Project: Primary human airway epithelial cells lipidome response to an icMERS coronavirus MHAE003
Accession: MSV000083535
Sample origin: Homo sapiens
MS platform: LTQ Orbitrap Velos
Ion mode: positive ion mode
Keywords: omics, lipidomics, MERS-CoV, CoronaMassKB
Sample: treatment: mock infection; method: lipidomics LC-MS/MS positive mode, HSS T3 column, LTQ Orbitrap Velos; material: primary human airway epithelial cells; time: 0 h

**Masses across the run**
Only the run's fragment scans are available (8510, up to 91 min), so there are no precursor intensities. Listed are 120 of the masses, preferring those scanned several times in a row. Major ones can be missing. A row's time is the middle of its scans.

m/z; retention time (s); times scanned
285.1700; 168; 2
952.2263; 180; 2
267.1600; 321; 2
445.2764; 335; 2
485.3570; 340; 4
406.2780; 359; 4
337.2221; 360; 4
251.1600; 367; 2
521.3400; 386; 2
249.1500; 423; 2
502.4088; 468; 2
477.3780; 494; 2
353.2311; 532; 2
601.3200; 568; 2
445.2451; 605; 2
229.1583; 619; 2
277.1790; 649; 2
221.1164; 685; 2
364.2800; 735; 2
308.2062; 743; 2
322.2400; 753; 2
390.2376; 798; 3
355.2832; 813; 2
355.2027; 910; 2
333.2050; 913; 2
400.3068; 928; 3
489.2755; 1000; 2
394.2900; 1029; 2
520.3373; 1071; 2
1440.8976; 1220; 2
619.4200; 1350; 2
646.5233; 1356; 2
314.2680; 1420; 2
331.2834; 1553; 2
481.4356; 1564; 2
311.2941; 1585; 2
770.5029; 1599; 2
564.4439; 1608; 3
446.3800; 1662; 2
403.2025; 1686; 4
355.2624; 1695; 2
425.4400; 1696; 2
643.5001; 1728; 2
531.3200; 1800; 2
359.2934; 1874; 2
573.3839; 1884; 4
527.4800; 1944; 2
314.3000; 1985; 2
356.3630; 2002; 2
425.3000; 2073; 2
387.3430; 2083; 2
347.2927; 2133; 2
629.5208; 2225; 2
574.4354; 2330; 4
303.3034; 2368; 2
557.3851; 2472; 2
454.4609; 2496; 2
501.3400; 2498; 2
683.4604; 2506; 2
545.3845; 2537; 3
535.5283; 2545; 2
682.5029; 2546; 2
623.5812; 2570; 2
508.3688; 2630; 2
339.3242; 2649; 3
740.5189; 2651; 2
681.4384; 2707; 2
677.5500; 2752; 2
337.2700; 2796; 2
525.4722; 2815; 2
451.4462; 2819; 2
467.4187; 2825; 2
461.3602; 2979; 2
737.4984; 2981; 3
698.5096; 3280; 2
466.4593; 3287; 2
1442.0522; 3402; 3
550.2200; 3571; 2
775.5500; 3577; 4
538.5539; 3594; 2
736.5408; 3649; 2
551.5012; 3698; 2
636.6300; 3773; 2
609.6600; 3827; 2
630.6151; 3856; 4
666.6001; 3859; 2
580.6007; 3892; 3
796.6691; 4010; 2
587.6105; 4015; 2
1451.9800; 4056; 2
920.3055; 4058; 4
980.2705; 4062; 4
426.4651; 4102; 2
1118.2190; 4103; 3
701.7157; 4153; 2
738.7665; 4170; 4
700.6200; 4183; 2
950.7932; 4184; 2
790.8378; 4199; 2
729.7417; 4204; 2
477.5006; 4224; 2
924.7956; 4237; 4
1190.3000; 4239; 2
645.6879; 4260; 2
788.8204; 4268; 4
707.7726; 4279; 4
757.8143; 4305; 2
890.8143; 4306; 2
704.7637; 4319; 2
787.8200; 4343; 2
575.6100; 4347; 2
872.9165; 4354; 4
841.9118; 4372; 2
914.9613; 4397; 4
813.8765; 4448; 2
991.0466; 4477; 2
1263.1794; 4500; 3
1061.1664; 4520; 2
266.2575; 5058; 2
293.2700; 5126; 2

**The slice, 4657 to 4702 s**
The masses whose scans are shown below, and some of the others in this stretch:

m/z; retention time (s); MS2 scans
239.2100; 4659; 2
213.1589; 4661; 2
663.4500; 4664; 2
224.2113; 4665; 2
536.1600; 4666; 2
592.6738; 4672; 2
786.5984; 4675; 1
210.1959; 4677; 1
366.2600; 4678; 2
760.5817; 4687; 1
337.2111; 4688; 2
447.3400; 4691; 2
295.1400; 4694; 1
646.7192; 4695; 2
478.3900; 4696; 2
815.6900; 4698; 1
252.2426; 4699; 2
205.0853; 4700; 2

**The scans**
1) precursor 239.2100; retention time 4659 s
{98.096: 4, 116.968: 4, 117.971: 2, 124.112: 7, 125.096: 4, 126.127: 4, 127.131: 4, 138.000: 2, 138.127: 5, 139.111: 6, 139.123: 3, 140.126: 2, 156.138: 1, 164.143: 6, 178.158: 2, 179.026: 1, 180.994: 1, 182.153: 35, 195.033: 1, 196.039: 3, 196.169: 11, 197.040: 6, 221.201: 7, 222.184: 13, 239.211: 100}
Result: Ion formula C14H27N2O+; adduct and structure open.
Fragment ions: 98.096 C6H12N+; 124.112 C8H14N+; 125.096 C8H13O+; 126.127 C8H16N+; 138.127 C9H16N+; 139.111 C9H15O+; 139.123 C8H15N2+; 156.138 C9H18NO+ loss of C5H9N; 164.143 C11H18N+ loss of C3H9NO; 178.158 C12H20N+ loss of C2H7NO; 182.153 C11H20NO+ loss of C3H7N; 196.169 C12H22NO+ loss of C2H5N; 221.201 C14H25N2+ loss of H2O; 222.184 C14H24NO+ loss of NH3; 239.211 C14H27N2O+ (precursor)

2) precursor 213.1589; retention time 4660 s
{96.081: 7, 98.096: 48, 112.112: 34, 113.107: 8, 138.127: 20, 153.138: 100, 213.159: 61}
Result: Likely formula C11H20N2O2 ([M+H]+, ion C11H21N2O2+).
Fragment ions: 96.081 C6H10N+; 98.096 C6H12N+; 112.112 C7H14N+; 113.107 C6H13N2+; 138.127 C9H16N+ loss of C2H5NO2; 153.138 C9H17N2+ loss of C2H4O2; 213.159 C11H21N2O2+ (precursor)

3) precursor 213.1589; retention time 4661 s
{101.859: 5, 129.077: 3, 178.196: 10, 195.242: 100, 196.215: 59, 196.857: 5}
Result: Ion formula probably C11H21N2O2+. Much of the strong signal is not assigned to this ion.

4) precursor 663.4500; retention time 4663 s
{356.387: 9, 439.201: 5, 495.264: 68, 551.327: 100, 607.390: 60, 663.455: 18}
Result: [M+H]+ of C42H63O4P, probably Tris(2,4-di-tert-butylphenyl)phosphate, CC(C)(C)c1ccc(OP(=O)(Oc2ccc(C(C)(C)C)cc2C(C)(C)C)Oc2ccc(C(C)(C)C)cc2C(C)(C)C)c(C(C)(C)C)c1. Class: Organic phosphoric acids and derivatives.
Chance of each structure for C42H63O4P [M+H]+: Tris(2,4-di-tert-butylphenyl)phosphate, CC(C)(C)c1ccc(OP(=O)(Oc2ccc(C(C)(C)C)cc2C(C)(C)C)Oc2ccc(C(C)(C)C)cc2C(C)(C)C)c(C(C)(C)C)c1, p=0.79; tris(3,5-ditert-butylphenyl) phosphate, CC(C)(C)c1cc(OP(=O)(Oc2cc(C(C)(C)C)cc(C(C)(C)C)c2)Oc2cc(C(C)(C)C)cc(C(C)(C)C)c2)cc(C(C)(C)C)c1, p=0.04; something else, p=0.17
Fragment ions: 439.201 C26H32O4P+; 495.264 C30H40O4P+; 551.327 C34H48O4P+; 607.390 C38H56O4P+ loss of C4H8; 663.455 C42H64O4P+ (precursor)

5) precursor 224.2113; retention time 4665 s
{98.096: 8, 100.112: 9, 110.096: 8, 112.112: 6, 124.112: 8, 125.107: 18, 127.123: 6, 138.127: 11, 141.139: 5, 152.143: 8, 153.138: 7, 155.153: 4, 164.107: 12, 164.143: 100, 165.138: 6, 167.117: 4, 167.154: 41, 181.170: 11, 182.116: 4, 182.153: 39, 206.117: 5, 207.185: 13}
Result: Likely formula C13H25N3 ([M+H]+, ion C13H26N3+).
Chance of each structure for C13H25N3 [M+H]+: CC(C)C1N2CC3(C)CN1CC(C)(C2)C3N, p=0.11; something else, p=0.89
Fragment ions: 98.096 C6H12N+; 100.112 C6H14N+; 110.096 C7H12N+; 112.112 C7H14N+; 124.112 C8H14N+; 125.107 C7H13N2+ loss of C6H13N; 127.123 C7H15N2+ loss of C6H11N; 138.127 C9H16N+ loss of C4H10N2; 141.139 C8H17N2+ loss of C5H9N; 152.143 C10H18N+ loss of C3H8N2; 153.138 C9H17N2+ loss of C4H9N; 155.153 C9H19N2+ loss of C4H7N; 164.143 C11H18N+ loss of C2H8N2; 165.138 C10H17N2+ loss of C3H9N; 167.154 C10H19N2+ loss of C3H7N; 181.170 C11H21N2+ loss of C2H5N; 207.185 C13H23N2+ loss of NH3

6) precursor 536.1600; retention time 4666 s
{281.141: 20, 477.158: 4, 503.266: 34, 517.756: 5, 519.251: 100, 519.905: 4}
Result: Likely siloxane background ion. This scan alone may not settle the call.

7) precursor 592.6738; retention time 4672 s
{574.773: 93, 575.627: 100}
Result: Ion formula probably C41H86N+. This scan alone may not settle the call.

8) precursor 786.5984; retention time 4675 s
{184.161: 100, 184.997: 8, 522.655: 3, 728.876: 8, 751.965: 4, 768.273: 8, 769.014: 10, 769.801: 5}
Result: Ion formula probably C44H85NO8P+. Much of the strong signal is not assigned to this ion.

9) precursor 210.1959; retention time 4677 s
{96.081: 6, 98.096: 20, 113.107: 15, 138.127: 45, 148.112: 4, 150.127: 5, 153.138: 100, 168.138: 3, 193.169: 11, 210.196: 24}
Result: Likely formula C12H23N3 ([M+H]+, ion C12H24N3+).
Fragment ions: 96.081 C6H10N+; 98.096 C6H12N+; 113.107 C6H13N2+ loss of C6H11N; 138.127 C9H16N+ loss of C3H8N2; 150.127 C10H16N+ loss of C2H8N2; 153.138 C9H17N2+ loss of C3H7N; 193.169 C12H21N2+ loss of NH3; 210.196 C12H24N3+ (precursor)

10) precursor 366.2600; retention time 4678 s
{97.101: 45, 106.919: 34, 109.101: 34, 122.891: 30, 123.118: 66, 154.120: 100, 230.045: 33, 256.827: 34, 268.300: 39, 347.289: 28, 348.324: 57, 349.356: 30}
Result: Ion formula probably C21H36NO4+. This scan alone may not settle the call.

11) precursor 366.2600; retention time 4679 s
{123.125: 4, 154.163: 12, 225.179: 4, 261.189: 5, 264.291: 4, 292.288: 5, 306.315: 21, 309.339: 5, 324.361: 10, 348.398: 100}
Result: Ion formula probably C21H36NO4+. This scan alone may not settle the call. Much of the strong signal is not assigned to this ion.

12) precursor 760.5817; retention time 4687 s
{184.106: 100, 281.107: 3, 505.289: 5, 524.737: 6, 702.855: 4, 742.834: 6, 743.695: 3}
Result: Ion formula probably C42H83NO8P+. This scan alone may not settle the call. Much of the strong signal is not assigned to this ion.

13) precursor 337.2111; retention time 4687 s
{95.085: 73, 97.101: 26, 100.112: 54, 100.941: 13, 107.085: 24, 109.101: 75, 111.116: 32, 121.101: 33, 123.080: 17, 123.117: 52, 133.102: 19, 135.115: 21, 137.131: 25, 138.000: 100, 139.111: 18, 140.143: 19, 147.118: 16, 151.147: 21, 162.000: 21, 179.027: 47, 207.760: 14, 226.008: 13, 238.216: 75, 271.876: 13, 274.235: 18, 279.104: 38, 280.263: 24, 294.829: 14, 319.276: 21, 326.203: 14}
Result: Low-mass fragments fit 151.147 C11H19+, 147.118 C11H15+, 140.143 C9H18N+, 133.102 C10H13+, 123.117 C9H15+, 121.101 C9H13+, 111.116 C8H15+, 109.101 C8H13+, 107.085 C8H11+, 100.112 C6H14N+, 97.101 C7H13+, 95.085 C7H11+.

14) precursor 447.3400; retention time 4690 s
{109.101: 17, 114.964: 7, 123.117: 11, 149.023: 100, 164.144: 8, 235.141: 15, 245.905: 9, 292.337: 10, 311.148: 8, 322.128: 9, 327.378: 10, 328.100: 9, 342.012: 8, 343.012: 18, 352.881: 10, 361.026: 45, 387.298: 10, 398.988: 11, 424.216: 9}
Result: Low-mass fragments fit 123.117 C9H15+, 109.101 C8H13+.

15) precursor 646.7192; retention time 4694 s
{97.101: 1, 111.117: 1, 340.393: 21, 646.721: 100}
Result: Ion formula probably C45H92N+.
Chance of each structure for C45H91N [M+H]+: CCCCCCCCC=CCCCCCCCCCCCCN(C)CCCCCCCCCCCCCCCCCCCCCC (in silico), p=0.11; something else, p=0.89
Fragment ions: 97.101 C7H13+; 340.393 C23H50N+; 646.721 C45H92N+ (precursor)

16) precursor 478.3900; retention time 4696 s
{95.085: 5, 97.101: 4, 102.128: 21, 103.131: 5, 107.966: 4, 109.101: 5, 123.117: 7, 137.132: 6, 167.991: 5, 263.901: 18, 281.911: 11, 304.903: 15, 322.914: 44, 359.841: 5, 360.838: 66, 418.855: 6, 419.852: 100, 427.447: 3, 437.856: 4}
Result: Low-mass fragments fit 137.132 C10H17+, 123.117 C9H15+, 109.101 C8H13+, 102.128 C6H16N+.

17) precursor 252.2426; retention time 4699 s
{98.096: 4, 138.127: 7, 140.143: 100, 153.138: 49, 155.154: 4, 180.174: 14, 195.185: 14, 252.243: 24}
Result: Likely formula C15H29N3 ([M+H]+, ion C15H30N3+).
Fragment ions: 138.127 C9H16N+; 140.143 C9H18N+; 153.138 C9H17N2+ loss of C6H13N; 180.174 C12H22N+ loss of C3H8N2; 195.185 C12H23N2+ loss of C3H7N; 252.243 C15H30N3+ (precursor)

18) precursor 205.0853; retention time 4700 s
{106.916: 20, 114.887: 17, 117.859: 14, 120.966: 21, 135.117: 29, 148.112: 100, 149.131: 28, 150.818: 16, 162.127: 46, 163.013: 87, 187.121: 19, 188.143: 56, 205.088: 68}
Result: Ion formula probably C12H13O3+. This scan alone may not settle the call.

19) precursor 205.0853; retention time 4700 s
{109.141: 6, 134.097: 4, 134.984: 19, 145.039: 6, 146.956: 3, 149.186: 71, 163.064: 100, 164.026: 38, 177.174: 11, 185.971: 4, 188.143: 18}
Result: Ion formula probably C12H13O3+. This scan alone may not settle the call. Much of the strong signal is not assigned to this ion.

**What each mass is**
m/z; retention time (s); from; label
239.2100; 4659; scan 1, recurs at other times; C14H27N2O+ (perhaps background, or a peak's tail)
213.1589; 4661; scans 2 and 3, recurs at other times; probably C11H20N2O2 [M+H]+ (perhaps background, or a peak's tail)
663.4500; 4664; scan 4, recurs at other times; likely Tris(2,4-di-tert-butylphenyl)phosphate, C42H63O4P [M+H]+, usually a lab contaminant (perhaps background, or a peak's tail)
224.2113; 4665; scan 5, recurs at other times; probably C13H25N3 [M+H]+ (perhaps background, or a peak's tail)
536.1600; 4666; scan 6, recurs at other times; probably a siloxane background ion (perhaps background, or a peak's tail)
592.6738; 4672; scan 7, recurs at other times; tentatively C41H86N+ (perhaps background, or a peak's tail)
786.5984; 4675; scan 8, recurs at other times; tentatively C44H85NO8P+ (the spectrum may be mixed) (perhaps background, or a peak's tail)
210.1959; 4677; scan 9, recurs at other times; probably C12H23N3 [M+H]+ (perhaps background, or a peak's tail)
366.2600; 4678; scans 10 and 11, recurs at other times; tentatively C21H36NO4+ (perhaps background, or a peak's tail)
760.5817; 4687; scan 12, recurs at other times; tentatively C42H83NO8P+ (the spectrum may be mixed) (perhaps background, or a peak's tail)
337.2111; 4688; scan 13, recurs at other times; unlabelled (perhaps background, or a peak's tail)
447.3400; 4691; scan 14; unlabelled
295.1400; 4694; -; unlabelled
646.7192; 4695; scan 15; tentatively C45H92N+
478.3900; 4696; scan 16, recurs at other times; unlabelled (perhaps background, or a peak's tail)
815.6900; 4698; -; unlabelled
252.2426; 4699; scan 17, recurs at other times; probably C15H29N3 [M+H]+ (perhaps background, or a peak's tail)
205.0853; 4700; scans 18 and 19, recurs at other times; tentatively C12H13O3+ (perhaps background, or a peak's tail)